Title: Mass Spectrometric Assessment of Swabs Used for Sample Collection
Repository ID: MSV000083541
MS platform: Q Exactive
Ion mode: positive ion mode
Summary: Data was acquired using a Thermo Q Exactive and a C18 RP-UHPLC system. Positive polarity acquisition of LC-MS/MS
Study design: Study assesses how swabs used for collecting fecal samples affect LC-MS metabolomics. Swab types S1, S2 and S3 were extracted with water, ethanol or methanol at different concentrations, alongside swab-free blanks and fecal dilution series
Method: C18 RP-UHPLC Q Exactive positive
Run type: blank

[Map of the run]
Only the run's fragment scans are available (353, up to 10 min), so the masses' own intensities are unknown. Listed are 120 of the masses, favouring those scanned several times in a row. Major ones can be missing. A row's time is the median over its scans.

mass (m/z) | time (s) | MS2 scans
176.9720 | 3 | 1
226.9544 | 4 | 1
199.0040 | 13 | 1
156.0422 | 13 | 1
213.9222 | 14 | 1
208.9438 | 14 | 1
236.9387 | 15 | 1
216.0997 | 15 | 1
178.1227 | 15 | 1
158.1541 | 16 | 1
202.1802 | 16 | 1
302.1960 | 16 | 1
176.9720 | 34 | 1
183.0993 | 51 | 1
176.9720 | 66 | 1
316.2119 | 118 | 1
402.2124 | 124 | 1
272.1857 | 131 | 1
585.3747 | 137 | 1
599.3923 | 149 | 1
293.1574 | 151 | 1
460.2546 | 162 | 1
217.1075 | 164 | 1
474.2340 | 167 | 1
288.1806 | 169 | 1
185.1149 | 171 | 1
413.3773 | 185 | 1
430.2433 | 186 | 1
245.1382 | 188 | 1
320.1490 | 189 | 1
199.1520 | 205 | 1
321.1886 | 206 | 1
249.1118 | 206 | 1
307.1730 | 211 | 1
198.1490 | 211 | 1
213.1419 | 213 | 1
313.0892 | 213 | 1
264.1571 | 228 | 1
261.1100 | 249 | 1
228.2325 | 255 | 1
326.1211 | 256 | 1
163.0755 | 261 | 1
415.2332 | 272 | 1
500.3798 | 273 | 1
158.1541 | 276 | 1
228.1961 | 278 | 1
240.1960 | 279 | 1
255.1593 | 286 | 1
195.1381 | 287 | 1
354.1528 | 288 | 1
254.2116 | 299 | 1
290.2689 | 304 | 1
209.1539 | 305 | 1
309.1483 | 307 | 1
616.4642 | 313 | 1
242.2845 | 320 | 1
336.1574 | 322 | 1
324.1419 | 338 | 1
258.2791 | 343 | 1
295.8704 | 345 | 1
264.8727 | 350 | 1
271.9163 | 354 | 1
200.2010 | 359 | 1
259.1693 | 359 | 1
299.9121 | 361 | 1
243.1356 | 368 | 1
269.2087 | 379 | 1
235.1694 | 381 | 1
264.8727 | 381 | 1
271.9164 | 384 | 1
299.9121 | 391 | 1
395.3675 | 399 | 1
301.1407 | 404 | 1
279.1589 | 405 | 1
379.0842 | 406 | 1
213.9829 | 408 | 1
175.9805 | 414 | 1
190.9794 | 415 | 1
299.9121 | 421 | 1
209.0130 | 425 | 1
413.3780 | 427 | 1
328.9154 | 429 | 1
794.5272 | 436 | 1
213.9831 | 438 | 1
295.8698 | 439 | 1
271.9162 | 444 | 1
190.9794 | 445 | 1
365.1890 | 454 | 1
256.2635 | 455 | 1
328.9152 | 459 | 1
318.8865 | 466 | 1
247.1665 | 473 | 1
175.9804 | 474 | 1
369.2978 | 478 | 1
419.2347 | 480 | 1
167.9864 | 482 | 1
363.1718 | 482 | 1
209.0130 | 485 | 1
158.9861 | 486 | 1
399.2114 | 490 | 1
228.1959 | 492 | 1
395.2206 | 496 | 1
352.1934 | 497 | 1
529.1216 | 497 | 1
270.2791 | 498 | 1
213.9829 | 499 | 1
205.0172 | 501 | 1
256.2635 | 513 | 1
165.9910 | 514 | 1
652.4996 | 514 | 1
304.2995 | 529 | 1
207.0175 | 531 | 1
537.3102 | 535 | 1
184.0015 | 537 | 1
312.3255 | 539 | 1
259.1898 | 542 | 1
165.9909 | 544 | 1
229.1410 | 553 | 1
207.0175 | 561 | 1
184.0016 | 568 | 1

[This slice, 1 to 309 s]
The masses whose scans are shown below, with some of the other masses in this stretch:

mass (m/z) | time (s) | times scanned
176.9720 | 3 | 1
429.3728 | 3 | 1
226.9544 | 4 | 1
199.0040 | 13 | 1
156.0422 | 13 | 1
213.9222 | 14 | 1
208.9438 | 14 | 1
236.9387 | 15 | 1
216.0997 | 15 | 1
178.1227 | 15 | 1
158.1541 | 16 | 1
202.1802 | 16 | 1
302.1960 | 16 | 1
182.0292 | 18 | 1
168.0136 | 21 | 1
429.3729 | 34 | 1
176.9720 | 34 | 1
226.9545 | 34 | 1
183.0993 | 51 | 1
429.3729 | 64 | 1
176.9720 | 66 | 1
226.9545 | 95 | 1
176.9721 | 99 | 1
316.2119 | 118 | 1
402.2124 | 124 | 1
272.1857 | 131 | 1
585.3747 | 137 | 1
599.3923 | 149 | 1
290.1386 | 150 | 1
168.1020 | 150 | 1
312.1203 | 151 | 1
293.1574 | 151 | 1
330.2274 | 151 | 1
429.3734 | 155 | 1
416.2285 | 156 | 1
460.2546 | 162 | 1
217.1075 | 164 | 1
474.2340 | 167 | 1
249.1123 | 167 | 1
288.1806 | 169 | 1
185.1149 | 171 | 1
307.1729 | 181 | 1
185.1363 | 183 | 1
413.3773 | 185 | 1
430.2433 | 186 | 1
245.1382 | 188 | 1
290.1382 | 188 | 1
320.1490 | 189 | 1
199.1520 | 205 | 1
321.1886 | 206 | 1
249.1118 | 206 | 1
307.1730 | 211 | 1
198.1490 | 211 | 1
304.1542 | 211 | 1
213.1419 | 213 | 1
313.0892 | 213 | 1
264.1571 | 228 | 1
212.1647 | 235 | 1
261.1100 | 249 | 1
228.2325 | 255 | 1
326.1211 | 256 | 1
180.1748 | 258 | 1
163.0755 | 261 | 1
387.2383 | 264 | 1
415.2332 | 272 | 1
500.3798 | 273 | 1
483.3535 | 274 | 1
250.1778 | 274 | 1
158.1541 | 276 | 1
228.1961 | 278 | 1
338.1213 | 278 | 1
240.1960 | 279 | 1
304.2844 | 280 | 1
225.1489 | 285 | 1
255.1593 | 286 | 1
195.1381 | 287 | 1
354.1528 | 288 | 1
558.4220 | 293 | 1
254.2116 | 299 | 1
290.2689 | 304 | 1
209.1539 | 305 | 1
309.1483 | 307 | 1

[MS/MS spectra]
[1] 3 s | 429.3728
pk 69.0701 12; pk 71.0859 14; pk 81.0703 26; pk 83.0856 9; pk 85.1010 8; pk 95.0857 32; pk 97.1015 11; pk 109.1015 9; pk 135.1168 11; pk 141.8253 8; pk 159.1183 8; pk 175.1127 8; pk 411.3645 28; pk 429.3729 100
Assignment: The ion is C29H49O2+. Estimated probability 1.00.
Fragment ions:
  69.0701 = C5H9+
  71.0859 = C5H11+
  81.0703 = C6H9+
  83.0856 = C6H11+
  85.1010 = C6H13+
  95.0857 = C7H11+
  97.1015 = C7H13+
  109.1015 = C8H13+
  135.1168 = C10H15+
  175.1127 = C12H15O+
  411.3645 = C29H47O+ loss of H2O
  429.3729 = precursor

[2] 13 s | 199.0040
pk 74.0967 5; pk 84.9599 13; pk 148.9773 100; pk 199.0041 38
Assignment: Reads as inorganic or metal-containing ion. Estimated probability 0.80.

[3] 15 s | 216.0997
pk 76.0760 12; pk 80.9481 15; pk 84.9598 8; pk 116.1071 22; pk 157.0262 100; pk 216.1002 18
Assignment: Tentative composition C11H15NNaO2+. A better scan would help confirm this. Estimated probability 0.72.
Fragment ions:
  76.0760 = C3H10NO+
  157.0262 = C8H6NaO2+ loss of C3H9N
  216.1002 = precursor

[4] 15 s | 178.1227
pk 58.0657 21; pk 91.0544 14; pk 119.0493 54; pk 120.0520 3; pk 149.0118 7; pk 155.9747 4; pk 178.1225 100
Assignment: The ion is C11H16NO+. Estimated probability 1.00.
Ranked candidates for C11H16NO [M]+:
  0.18 (3-formylphenyl)methyl-trimethylazanium, C[N+](C)(C)Cc1cccc(C=O)c1
  0.18 (2-formylphenyl)methyl-trimethylazanium, C[N+](C)(C)Cc1ccccc1C=O
  0.16 trimethyl(phenacyl)azanium, C[N+](C)(C)CC(=O)c1ccccc1
  0.04 (4-formylphenyl)methyl-trimethylazanium, C[N+](C)(C)Cc1ccc(C=O)cc1
  0.44 not listed
Fragment ions:
  58.0657 = C3H8N+
  91.0544 = C7H7+ loss of C4H9NO
  119.0493 = C8H7O+ loss of C3H9N
  178.1225 = precursor

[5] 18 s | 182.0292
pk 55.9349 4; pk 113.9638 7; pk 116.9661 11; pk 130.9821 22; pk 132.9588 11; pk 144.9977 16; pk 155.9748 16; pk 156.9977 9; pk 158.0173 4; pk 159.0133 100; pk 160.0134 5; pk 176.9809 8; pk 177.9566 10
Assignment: Reads as inorganic or metal-containing ion. A better scan would help confirm this. Estimated probability 0.77.

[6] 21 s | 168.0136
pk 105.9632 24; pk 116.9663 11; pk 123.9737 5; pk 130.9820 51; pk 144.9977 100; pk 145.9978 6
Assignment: Reads as inorganic or metal-containing ion. A better scan would help confirm this. Estimated probability 0.78.

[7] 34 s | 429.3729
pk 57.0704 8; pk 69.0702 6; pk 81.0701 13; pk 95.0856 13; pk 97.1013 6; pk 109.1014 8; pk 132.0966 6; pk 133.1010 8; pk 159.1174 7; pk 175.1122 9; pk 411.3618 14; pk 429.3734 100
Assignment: The ion is C29H49O2+. Estimated probability 0.94. Class: Steroids and steroid derivatives. A better scan would help confirm this.
Fragment ions:
  57.0704 = C4H9+
  69.0702 = C5H9+
  81.0701 = C6H9+
  95.0856 = C7H11+
  97.1013 = C7H13+
  109.1014 = C8H13+
  133.1010 = C10H13+
  159.1174 = C12H15+
  175.1122 = C12H15O+
  411.3618 = C29H47O+ loss of H2O
  429.3734 = precursor

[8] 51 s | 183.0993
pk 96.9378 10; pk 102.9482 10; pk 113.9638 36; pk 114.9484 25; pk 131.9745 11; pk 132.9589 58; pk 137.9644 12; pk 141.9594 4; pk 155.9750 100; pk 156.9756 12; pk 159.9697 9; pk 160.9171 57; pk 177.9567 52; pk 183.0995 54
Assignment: Reads as inorganic or metal-containing ion. Estimated probability 0.80.

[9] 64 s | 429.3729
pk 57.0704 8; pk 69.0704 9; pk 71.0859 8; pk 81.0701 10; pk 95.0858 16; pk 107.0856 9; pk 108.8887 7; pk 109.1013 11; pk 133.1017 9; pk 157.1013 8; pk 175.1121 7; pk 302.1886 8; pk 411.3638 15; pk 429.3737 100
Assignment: The ion is C29H49O2+. Estimated probability 1.00.
Fragment ions:
  57.0704 = C4H9+
  69.0704 = C5H9+
  71.0859 = C5H11+
  81.0701 = C6H9+
  95.0858 = C7H11+
  107.0856 = C8H11+
  109.1013 = C8H13+
  133.1017 = C10H13+
  157.1013 = C12H13+
  175.1121 = C12H15O+
  411.3638 = C29H47O+ loss of H2O
  429.3737 = precursor

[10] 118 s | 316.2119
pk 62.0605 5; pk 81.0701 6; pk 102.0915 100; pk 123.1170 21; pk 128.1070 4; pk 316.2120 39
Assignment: Likely formula C16H29NO5 ([M+H]+, ion C16H30NO5+). Estimated probability 0.92.
Ranked candidates for C16H29NO5 [M+H]+:
  0.11 COC(=O)CCC(=O)OCCN1C(C)(C)CC(O)CC1(C)C
  0.03 CC1(C)CC(OC(=O)CCCC(=O)O)CC(C)(C)N1CCO (in silico)
  0.03 COC(=O)CCC(=O)OC1CC(C)(C)N(CCO)C(C)(C)C1 (in silico)
  0.83 not listed
Fragment ions:
  62.0605 = C2H8NO+
  81.0701 = C6H9+
  102.0915 = C5H12NO+
  123.1170 = C9H15+
  128.1070 = C7H14NO+
  316.2120 = precursor

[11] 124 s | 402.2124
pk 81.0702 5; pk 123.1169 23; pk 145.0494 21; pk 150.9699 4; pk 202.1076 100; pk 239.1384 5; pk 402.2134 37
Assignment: Likely formula C19H31NO8 ([M+H]+, ion C19H32NO8+). Estimated probability 0.96. Class: Carboxylic acids and derivatives.
Ranked candidates for C19H31NO8 [M+H]+:
  0.22 CC1(C)CC(OC(=O)CCC(=O)O)CC(C)(C)N1CCOC(=O)CCC(=O)O (in silico)
  0.78 not listed
Fragment ions:
  81.0702 = C6H9+
  123.1169 = C9H15+
  145.0494 = C6H9O4+
  202.1076 = C9H16NO4+
  402.2134 = precursor

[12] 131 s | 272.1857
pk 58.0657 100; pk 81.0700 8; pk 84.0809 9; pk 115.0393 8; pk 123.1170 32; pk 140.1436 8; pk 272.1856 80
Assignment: Likely formula C14H25NO4 ([M+H]+, ion C14H26NO4+). Estimated probability 0.98.
Ranked candidates for C14H25NO4 [M+H]+:
  0.25 COC(=O)CCC(=O)OC1CC(C)(C)NC(C)(C)C1
  0.23 CC1(C)CC(OC(=O)CCCC(=O)O)CC(C)(C)N1
  0.04 CC(CC(=O)OC1CC(C)(C)NC(C)(C)C1)C(=O)O
  0.48 not listed
Fragment ions:
  58.0657 = C3H8N+
  81.0700 = C6H9+
  84.0809 = C5H10N+
  115.0393 = C5H7O3+
  123.1170 = C9H15+
  140.1436 = C9H18N+
  272.1856 = precursor

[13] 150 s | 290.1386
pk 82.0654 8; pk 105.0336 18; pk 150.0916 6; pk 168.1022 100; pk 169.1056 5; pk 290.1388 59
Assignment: Neutral formula C16H19NO4 ([M+H]+); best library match Benzoylecgonine, SMILES CN1C2CCC1C(C(=O)O)C(OC(=O)c1ccccc1)C2.
Fragment ions:
  82.0654 = C5H8N+
  105.0336 = C7H5O+ benzoyl
  150.0916 = C9H12NO+
  168.1022 = C9H14NO2+ (*C1CC2CCC(C1C(=O)O)N2C)
  290.1388 = precursor

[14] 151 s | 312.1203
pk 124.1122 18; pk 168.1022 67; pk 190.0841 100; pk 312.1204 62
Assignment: Elutes with scan 13, and together they fit one molecule, C16H19NO4, as [M+H]+ there and [M+Na]+ here. C16H19NO4, seen as [M+Na]+; assigned to Benzoylecgonine, CN1C2CCC1C(C(=O)O)C(OC(=O)c1ccccc1)C2. Estimated probability 0.93.
Ranked candidates for C16H19NO4 [M+Na]+:
  0.93 Benzoylecgonine, CN1C2CCC1C(C(=O)O)C(OC(=O)c1ccccc1)C2
  0.07 not listed
Fragment ions:
  124.1122 = C8H14N+
  168.1022 = C9H14NO2+ (*C1CC2CCC(C1C(=O)O)N2C)
  190.0841 = C9H13NNaO2+
  312.1204 = precursor

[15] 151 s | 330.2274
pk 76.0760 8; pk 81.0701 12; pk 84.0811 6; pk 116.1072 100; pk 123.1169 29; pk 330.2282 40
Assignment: Likely formula C17H31NO5 ([M+H]+, ion C17H32NO5+). Estimated probability 0.97.
Ranked candidates for C17H31NO5 [M+H]+:
  0.09 COCCN1C(C)(C)CC(OC(=O)CCCC(=O)O)CC1(C)C (in silico)
  0.06 COCCN1C(C)(C)CC(OC(=O)CCC(=O)OC)CC1(C)C (in silico)
  0.85 not listed
Fragment ions:
  76.0760 = C3H10NO+
  81.0701 = C6H9+
  84.0811 = C5H10N+
  116.1072 = C6H14NO+
  123.1169 = C9H15+
  330.2282 = precursor

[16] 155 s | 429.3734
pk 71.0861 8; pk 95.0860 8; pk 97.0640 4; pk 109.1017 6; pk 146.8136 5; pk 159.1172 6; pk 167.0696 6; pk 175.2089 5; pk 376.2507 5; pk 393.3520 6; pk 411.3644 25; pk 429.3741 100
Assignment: The ion is C29H49O2+. Estimated probability 0.98.
Fragment ions:
  71.0861 = C5H11+
  95.0860 = C7H11+
  97.0640 = C6H9O+
  109.1017 = C8H13+
  159.1172 = C12H15+
  393.3520 = C29H45+ loss of 2 H2O
  411.3644 = C29H47O+ loss of H2O
  429.3741 = precursor

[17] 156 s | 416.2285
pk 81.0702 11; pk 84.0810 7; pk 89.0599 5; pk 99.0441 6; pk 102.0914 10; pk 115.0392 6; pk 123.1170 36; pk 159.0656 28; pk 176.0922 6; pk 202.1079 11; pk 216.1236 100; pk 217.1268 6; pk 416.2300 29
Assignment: Likely formula C20H33NO8 ([M+H]+, ion C20H34NO8+). Estimated probability 0.95.
Fragment ions:
  81.0702 = C6H9+
  84.0810 = C5H10N+
  89.0599 = C4H9O2+
  99.0441 = C5H7O2+
  102.0914 = C5H12NO+
  115.0392 = C5H7O3+
  123.1170 = C9H15+
  159.0656 = C7H11O4+
  176.0922 = C7H14NO4+
  202.1079 = C9H16NO4+
  216.1236 = C10H18NO4+
  416.2300 = precursor

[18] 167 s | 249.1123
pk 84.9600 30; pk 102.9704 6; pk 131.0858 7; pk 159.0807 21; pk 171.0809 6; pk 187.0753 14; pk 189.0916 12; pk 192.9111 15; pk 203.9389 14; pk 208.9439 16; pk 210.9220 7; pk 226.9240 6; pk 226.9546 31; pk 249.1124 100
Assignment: Reads as inorganic or metal-containing ion. Estimated probability 0.80.

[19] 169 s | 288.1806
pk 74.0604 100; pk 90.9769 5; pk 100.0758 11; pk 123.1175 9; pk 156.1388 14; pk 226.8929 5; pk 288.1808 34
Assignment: Likely formula C14H25NO5 ([M+H]+, ion C14H26NO5+). Estimated probability 0.96.
Ranked candidates for C14H25NO5 [M+H]+:
  0.16 COC(=O)CCC(=O)OC1CC(C)(C)N(O)C(C)(C)C1
  0.11 CC1(C)CC(OC(=O)CCCC(=O)O)CC(C)(C)N1O (in silico)
  0.04 CC(CC(=O)O)C(=O)OC1CC(C)(C)N(O)C(C)(C)C1
  0.69 not listed
Fragment ions:
  74.0604 = C3H8NO+
  100.0758 = C5H10NO+
  123.1175 = C9H15+
  156.1388 = C9H18NO+
  288.1808 = precursor

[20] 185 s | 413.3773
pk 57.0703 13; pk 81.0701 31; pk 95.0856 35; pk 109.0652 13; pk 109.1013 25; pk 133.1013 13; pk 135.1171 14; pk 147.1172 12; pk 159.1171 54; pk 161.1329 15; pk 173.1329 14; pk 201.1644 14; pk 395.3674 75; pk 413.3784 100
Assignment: The ion is C29H49O+. Estimated probability 1.00.
Fragment ions:
  57.0703 = C4H9+
  81.0701 = C6H9+
  95.0856 = C7H11+
  109.0652 = C7H9O+
  109.1013 = C8H13+
  133.1013 = C10H13+
  135.1171 = C10H15+
  147.1172 = C11H15+
  159.1171 = C12H15+
  161.1329 = C12H17+
  173.1329 = C13H17+
  201.1644 = C15H21+
  395.3674 = C29H47+ loss of H2O
  413.3784 = precursor

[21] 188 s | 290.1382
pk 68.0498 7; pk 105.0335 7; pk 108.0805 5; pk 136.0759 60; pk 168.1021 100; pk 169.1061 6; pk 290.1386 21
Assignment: Level 2: Norcocaine | C16H19NO4 | [M+H]+ | COC(=O)C1C2CCC(CC1OC(=O)c1ccccc1)N2.
Fragment ions:
  68.0498 = C4H6N+
  105.0335 = C7H5O+ benzoyl
  108.0805 = C7H10N+
  136.0759 = C8H10NO+
  168.1021 = C9H14NO2+ (*C1CC2CCC(N2)C1C(=O)OC)
  290.1386 = precursor

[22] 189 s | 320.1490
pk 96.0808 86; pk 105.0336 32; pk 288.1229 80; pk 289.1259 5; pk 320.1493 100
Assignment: Tentative composition C17H22NO5+. Estimated probability 0.51.
Ranked candidates for C17H21NO5 [M+H]+:
  0.07 COC(=O)C1C(OC(=O)c2ccccc2)C(O)C2CCC1N2C
  0.04 COC(=O)C1(O)C(OC(=O)c2ccccc2)CC2CCC1N2C
  0.04 COC(=O)C1C(OC(=O)c2ccccc2)CC2CCC1[N+]2(C)[O-]
  0.85 not listed
Fragment ions:
  96.0808 = C6H10N+
  105.0336 = C7H5O+
  288.1229 = C16H18NO4+ loss of CH4O
  320.1493 = precursor

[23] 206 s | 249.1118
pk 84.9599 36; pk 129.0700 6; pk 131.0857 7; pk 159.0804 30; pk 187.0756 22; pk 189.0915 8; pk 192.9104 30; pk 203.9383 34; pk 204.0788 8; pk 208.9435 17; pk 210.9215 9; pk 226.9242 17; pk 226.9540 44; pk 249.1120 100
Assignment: Reads as inorganic or metal-containing ion. Estimated probability 0.80.

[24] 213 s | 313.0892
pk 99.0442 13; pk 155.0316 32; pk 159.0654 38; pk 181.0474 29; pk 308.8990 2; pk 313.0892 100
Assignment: Likely formula C12H18O8 ([M+Na]+, ion C12H18NaO8+). Estimated probability 0.99.
Ranked candidates for C12H18O8 [M+Na]+:
  0.17 COC(=O)CCC(=O)OCCOC(=O)CCC(=O)OC
  0.11 2-(2-acetyloxypropanoyloxy)ethyl 2-acetyloxypropanoate, CC(=O)OC(C)C(=O)OCCOC(=O)C(C)OC(C)=O
  0.10 2,3-diacetyloxypropyl 2-acetyloxypropanoate, CC(=O)OCC(COC(=O)C(C)OC(C)=O)OC(C)=O
  0.09 2-(3-acetyloxypropanoyloxy)ethyl 3-acetyloxypropanoate, CC(=O)OCCC(=O)OCCOC(=O)CCOC(C)=O
  0.53 not listed
Fragment ions:
  99.0442 = C5H7O2+
  155.0316 = C5H8NaO4+
  159.0654 = C7H11O4+
  181.0474 = C7H10NaO4+
  313.0892 = precursor

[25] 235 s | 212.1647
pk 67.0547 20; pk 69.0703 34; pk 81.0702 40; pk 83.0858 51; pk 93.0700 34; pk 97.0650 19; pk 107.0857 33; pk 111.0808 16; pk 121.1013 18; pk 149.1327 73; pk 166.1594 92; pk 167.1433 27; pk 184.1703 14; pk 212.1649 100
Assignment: Level 3: related to the [M+H-H2O]+ ion of Dodecanedioic acid, O=C(O)CCCCCCCCCCC(=O)O, with +HN -O (-0.9840 Da). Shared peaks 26, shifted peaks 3. That gives C12H22NO2+. The formula is firmer than the structure.
Fragment ions:
  67.0547 = C5H7+
  69.0703 = C5H9+
  81.0702 = C6H9+
  83.0858 = C6H11+
  93.0700 = C7H9+
  97.0650 = C6H9O+
  107.0857 = C8H11+
  111.0808 = C7H11O+
  121.1013 = C9H13+ loss of C3H9NO2
  149.1327 = C11H17+ loss of CH5NO2
  166.1594 = C11H20N+ loss of CH2O2
  167.1433 = C11H19O+ loss of CH3NO
  212.1649 = precursor

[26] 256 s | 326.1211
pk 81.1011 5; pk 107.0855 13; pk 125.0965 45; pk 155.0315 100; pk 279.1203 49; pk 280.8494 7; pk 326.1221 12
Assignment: Likely formula C13H21NO7 ([M+Na]+, ion C13H21NNaO7+). Estimated probability 0.85.
Fragment ions:
  107.0855 = C8H11+
  125.0965 = C8H13O+
  155.0315 = C5H8NaO4+
  326.1221 = precursor

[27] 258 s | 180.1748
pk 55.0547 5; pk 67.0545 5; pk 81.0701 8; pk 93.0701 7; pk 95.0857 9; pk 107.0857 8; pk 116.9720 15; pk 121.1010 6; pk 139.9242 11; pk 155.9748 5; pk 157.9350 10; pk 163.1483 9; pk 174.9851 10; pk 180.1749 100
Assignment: The ion is C12H22N+. Estimated probability 1.00.
Ranked candidates for C12H21N [M+H]+:
  0.06 rimantadine, CC(N)C12CC3CC(CC(C3)C1)C2
  0.06 Memantine, CC12CC3CC(C)(C1)CC(N)(C3)C2
  0.04 1-[(2R)-2-tricyclo[5.2.1.02,6]decanyl]ethanamine, CC(N)C12CCCC1C1CCC2C1
  0.84 not listed
Fragment ions:
  55.0547 = C4H7+
  67.0545 = C5H7+
  81.0701 = C6H9+ loss of C6H13N
  93.0701 = C7H9+ loss of C5H13N
  95.0857 = C7H11+ loss of C5H11N
  107.0857 = C8H11+ loss of C4H11N
  121.1010 = C9H13+ loss of C3H9N
  163.1483 = C12H19+ loss of NH3
  180.1749 = precursor

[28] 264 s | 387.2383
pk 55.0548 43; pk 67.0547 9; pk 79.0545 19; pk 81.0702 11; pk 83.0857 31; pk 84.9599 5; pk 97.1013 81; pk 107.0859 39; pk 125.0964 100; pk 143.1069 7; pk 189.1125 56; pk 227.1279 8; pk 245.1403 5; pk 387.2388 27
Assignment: The ion is C20H35O7+. Estimated probability 1.00.
Fragment ions:
  55.0548 = C4H7+
  67.0547 = C5H7+
  79.0545 = C6H7+
  81.0702 = C6H9+
  83.0857 = C6H11+
  97.1013 = C7H13+
  107.0859 = C8H11+
  125.0964 = C8H13O+
  143.1069 = C8H15O2+
  189.1125 = C9H17O4+
  227.1279 = C12H19O4+
  387.2388 = precursor

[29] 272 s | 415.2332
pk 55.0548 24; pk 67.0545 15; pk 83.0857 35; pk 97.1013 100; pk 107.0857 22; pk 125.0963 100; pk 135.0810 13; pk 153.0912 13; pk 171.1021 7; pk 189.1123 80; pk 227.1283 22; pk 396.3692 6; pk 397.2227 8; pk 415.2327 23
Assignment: The ion is C21H35O8+. Estimated probability 0.94.
Fragment ions:
  55.0548 = C4H7+
  67.0545 = C5H7+
  83.0857 = C6H11+
  97.1013 = C7H13+
  107.0857 = C8H11+
  125.0963 = C8H13O+
  135.0810 = C9H11O+
  153.0912 = C9H13O2+
  171.1021 = C9H15O3+
  189.1123 = C9H17O4+
  227.1283 = C12H19O4+
  397.2227 = C21H33O7+ loss of H2O
  415.2327 = precursor

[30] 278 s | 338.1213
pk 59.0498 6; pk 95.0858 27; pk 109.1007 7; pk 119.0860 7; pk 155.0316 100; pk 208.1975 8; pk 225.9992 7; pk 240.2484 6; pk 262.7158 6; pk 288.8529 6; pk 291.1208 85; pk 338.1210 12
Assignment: Likely formula C14H21NO7 ([M+Na]+, ion C14H21NNaO7+). Estimated probability 0.75.
Fragment ions:
  59.0498 = C3H7O+
  95.0858 = C7H11+
  109.1007 = C8H13+
  119.0860 = C9H11+
  155.0316 = C5H8NaO4+
  338.1210 = precursor

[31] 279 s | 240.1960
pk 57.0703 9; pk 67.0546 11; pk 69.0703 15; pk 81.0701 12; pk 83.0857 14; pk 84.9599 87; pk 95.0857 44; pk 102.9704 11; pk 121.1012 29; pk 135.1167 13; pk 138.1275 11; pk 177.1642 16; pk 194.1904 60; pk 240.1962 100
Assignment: The ion is C14H26NO2+. A better scan would help confirm this. Estimated probability 0.97.
Ranked candidates:
  0.10 14-amino-14-oxotetradecanoic acid, NC(=O)CCCCCCCCCCCCC(=O)O as [M+H-H2O]+ (in silico)
  0.08 azacyclopentadecane-2,15-dione, O=C1CCCCCCCCCCCCC(=O)N1 as [M+H]+
  0.04 13-cyanotridecanoic acid, N#CCCCCCCCCCCCCC(=O)O as [M+H]+
  0.78 not listed
Fragment ions:
  57.0703 = C4H9+
  67.0546 = C5H7+
  69.0703 = C5H9+
  81.0701 = C6H9+
  83.0857 = C6H11+
  95.0857 = C7H11+
  121.1012 = C9H13+
  135.1167 = C10H15+
  138.1275 = C9H16N+
  177.1642 = C13H21+ loss of CH5NO2
  194.1904 = C13H24N+ loss of CH2O2
  240.1962 = precursor

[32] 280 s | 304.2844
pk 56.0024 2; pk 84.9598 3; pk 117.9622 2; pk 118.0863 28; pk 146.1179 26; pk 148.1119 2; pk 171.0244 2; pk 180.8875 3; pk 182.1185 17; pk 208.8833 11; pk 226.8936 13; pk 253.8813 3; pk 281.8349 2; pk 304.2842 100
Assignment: The ion is C17H38NO3+. Estimated probability 0.98. Class: Organonitrogen compounds.
Ranked candidates:
  0.12 2-[3-decoxypropyl(2-hydroxyethyl)amino]ethanol, CCCCCCCCCCOCCCN(CCO)CCO as [M+H]+
  0.03 CCCCCCCCCC[N+](CCO)(CCO)CCCO as [M]+ (in silico)
  0.85 not listed
Fragment ions:
  118.0863 = C5H12NO2+
  146.1179 = C7H16NO2+
  304.2842 = precursor

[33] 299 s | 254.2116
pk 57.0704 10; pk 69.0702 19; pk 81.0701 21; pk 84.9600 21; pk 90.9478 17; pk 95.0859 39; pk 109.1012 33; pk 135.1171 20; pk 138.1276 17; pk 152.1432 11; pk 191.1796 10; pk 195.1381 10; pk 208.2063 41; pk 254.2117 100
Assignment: The ion is C15H28NO2+. Estimated probability 1.00.
Fragment ions:
  57.0704 = C4H9+
  69.0702 = C5H9+
  81.0701 = C6H9+
  95.0859 = C7H11+
  109.1012 = C8H13+
  135.1171 = C10H15+
  138.1276 = C9H16N+
  152.1432 = C10H18N+
  191.1796 = C14H23+ loss of CH5NO2
  195.1381 = C12H19O2+ loss of C3H9N
  208.2063 = C14H26N+ loss of CH2O2
  254.2117 = precursor

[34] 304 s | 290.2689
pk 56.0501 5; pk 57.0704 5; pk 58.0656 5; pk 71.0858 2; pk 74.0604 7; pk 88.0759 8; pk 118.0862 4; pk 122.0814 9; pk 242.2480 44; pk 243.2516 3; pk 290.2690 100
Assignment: Likely formula C16H35NO3 ([M+H]+, ion C16H36NO3+). Estimated probability 0.90.
Ranked candidates for C16H35NO3 [M+H]+:
  0.49 N,N-bis(2-hydroxyethyl)dodecan-1-amine oxide, CCCCCCCCCCCC[N+]([O-])(CCO)CCO
  0.51 not listed
Fragment ions:
  56.0501 = C3H6N+
  57.0704 = C4H9+
  58.0656 = C3H8N+
  71.0858 = C5H11+
  74.0604 = C3H8NO+
  88.0759 = C4H10NO+
  118.0862 = C5H12NO2+
  122.0814 = C4H12NO3+
  242.2480 = C15H32NO+ loss of CH4O2
  290.2690 = precursor

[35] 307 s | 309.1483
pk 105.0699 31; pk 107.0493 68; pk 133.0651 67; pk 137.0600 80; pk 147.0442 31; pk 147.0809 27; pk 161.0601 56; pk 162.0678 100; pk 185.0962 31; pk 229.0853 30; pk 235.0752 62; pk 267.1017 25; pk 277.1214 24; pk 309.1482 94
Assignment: The ion is C20H21O3+. Estimated probability 0.98.
Fragment ions:
  105.0699 = C8H9+
  107.0493 = C7H7O+
  133.0651 = C9H9O+
  137.0600 = C8H9O2+
  147.0442 = C9H7O2+
  147.0809 = C10H11O+
  161.0601 = C10H9O2+
  162.0678 = C10H10O2+•
  185.0962 = C13H13O+
  229.0853 = C14H13O3+ loss of C6H8
  235.0752 = C16H11O2+ loss of C4H10O
  267.1017 = C17H15O3+ loss of C3H6
  277.1214 = C19H17O2+ loss of CH4O
  309.1482 = precursor

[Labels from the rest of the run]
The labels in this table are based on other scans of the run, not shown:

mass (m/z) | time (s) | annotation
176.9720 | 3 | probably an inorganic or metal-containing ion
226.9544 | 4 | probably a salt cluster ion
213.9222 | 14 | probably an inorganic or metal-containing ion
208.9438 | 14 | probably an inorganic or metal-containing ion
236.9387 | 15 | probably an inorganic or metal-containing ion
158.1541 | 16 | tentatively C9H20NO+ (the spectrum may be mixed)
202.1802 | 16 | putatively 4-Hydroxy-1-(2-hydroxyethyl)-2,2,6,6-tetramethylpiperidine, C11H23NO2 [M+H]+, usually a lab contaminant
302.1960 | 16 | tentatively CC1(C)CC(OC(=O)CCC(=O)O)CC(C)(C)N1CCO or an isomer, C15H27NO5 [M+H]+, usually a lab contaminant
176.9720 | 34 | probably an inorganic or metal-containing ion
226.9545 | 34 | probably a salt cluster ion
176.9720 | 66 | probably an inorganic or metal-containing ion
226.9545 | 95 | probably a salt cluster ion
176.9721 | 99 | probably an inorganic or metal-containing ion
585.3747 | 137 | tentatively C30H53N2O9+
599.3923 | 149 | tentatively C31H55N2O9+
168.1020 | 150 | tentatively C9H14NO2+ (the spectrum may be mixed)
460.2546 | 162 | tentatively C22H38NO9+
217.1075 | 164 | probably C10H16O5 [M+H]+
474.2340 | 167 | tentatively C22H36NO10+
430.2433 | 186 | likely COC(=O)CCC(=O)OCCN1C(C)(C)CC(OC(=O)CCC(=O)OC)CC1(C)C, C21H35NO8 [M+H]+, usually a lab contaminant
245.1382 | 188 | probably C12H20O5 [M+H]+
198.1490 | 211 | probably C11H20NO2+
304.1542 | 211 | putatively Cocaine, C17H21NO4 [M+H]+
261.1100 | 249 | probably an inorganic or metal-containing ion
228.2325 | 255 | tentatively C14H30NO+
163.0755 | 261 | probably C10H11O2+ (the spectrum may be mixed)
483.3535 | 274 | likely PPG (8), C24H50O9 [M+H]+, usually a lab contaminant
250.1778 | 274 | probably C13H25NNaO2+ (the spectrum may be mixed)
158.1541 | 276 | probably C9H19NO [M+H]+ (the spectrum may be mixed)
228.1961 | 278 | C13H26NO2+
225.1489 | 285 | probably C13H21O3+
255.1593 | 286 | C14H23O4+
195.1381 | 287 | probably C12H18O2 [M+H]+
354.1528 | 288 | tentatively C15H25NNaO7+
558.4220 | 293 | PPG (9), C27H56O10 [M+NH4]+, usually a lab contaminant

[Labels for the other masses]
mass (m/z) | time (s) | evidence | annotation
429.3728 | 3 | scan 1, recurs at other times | C29H49O2+ (perhaps background, or a peak's tail)
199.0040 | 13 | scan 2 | probably an inorganic or metal-containing ion
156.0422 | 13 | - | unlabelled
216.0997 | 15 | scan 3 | tentatively C11H15NNaO2+
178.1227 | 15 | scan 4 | C11H16NO+
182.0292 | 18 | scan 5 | probably an inorganic or metal-containing ion
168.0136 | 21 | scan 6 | probably an inorganic or metal-containing ion
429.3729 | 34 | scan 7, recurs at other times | probably C29H49O2+ (perhaps background, or a peak's tail)
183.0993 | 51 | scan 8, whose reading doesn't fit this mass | unlabelled
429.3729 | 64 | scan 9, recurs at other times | C29H49O2+ (perhaps background, or a peak's tail)
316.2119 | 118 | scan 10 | probably C16H29NO5 [M+H]+
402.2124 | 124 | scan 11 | probably C19H31NO8 [M+H]+
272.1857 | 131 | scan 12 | probably C14H25NO4 [M+H]+
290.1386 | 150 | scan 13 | putatively Benzoylecgonine, C16H19NO4 [M+H]+
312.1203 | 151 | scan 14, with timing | probably [M+Na]+ of the molecule that gives 290.1386 (putatively Benzoylecgonine)
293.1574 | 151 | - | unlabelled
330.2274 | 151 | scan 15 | probably C17H31NO5 [M+H]+
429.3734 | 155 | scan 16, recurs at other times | C29H49O2+ (perhaps background, or a peak's tail)
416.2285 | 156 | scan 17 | probably C20H33NO8 [M+H]+
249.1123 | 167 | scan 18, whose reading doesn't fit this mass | unlabelled
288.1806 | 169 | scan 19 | probably C14H25NO5 [M+H]+
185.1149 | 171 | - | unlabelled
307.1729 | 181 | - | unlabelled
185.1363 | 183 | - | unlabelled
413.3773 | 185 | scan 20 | C29H49O+
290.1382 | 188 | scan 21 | putatively Norcocaine, C16H19NO4 [M+H]+
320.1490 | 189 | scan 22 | tentatively C17H22NO5+
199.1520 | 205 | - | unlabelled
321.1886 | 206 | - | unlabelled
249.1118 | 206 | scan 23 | probably an inorganic or metal-containing ion
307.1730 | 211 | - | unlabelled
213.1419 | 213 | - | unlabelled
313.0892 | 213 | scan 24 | probably C12H18O8 [M+Na]+
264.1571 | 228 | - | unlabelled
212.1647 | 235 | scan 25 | C12H22NO2+
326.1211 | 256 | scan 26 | probably C13H21NO7 [M+Na]+
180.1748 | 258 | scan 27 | C12H22N+
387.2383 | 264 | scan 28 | C20H35O7+
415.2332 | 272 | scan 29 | C21H35O8+
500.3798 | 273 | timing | probably [M+NH4]+ of the molecule that gives 483.3535 (likely PPG (8)), usually a lab contaminant
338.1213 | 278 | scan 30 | probably C14H21NO7 [M+Na]+
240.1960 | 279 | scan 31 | probably C14H26NO2+
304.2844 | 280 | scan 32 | C17H38NO3+
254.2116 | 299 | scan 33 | C15H28NO2+
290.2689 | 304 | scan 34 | probably C16H35NO3 [M+H]+
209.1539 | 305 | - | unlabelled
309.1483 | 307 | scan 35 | C20H21O3+

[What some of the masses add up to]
- At 150 s, 2 masses probably come from one molecule, putatively Benzoylecgonine (C16H19NO4): 290.1386 [M+H]+ and 312.1203 [M+Na]+.
- At 274 s, 2 masses probably come from one molecule, likely PPG (8) (C24H50O9), usually a lab contaminant: 483.3535 [M+H]+ and 500.3798 [M+NH4]+.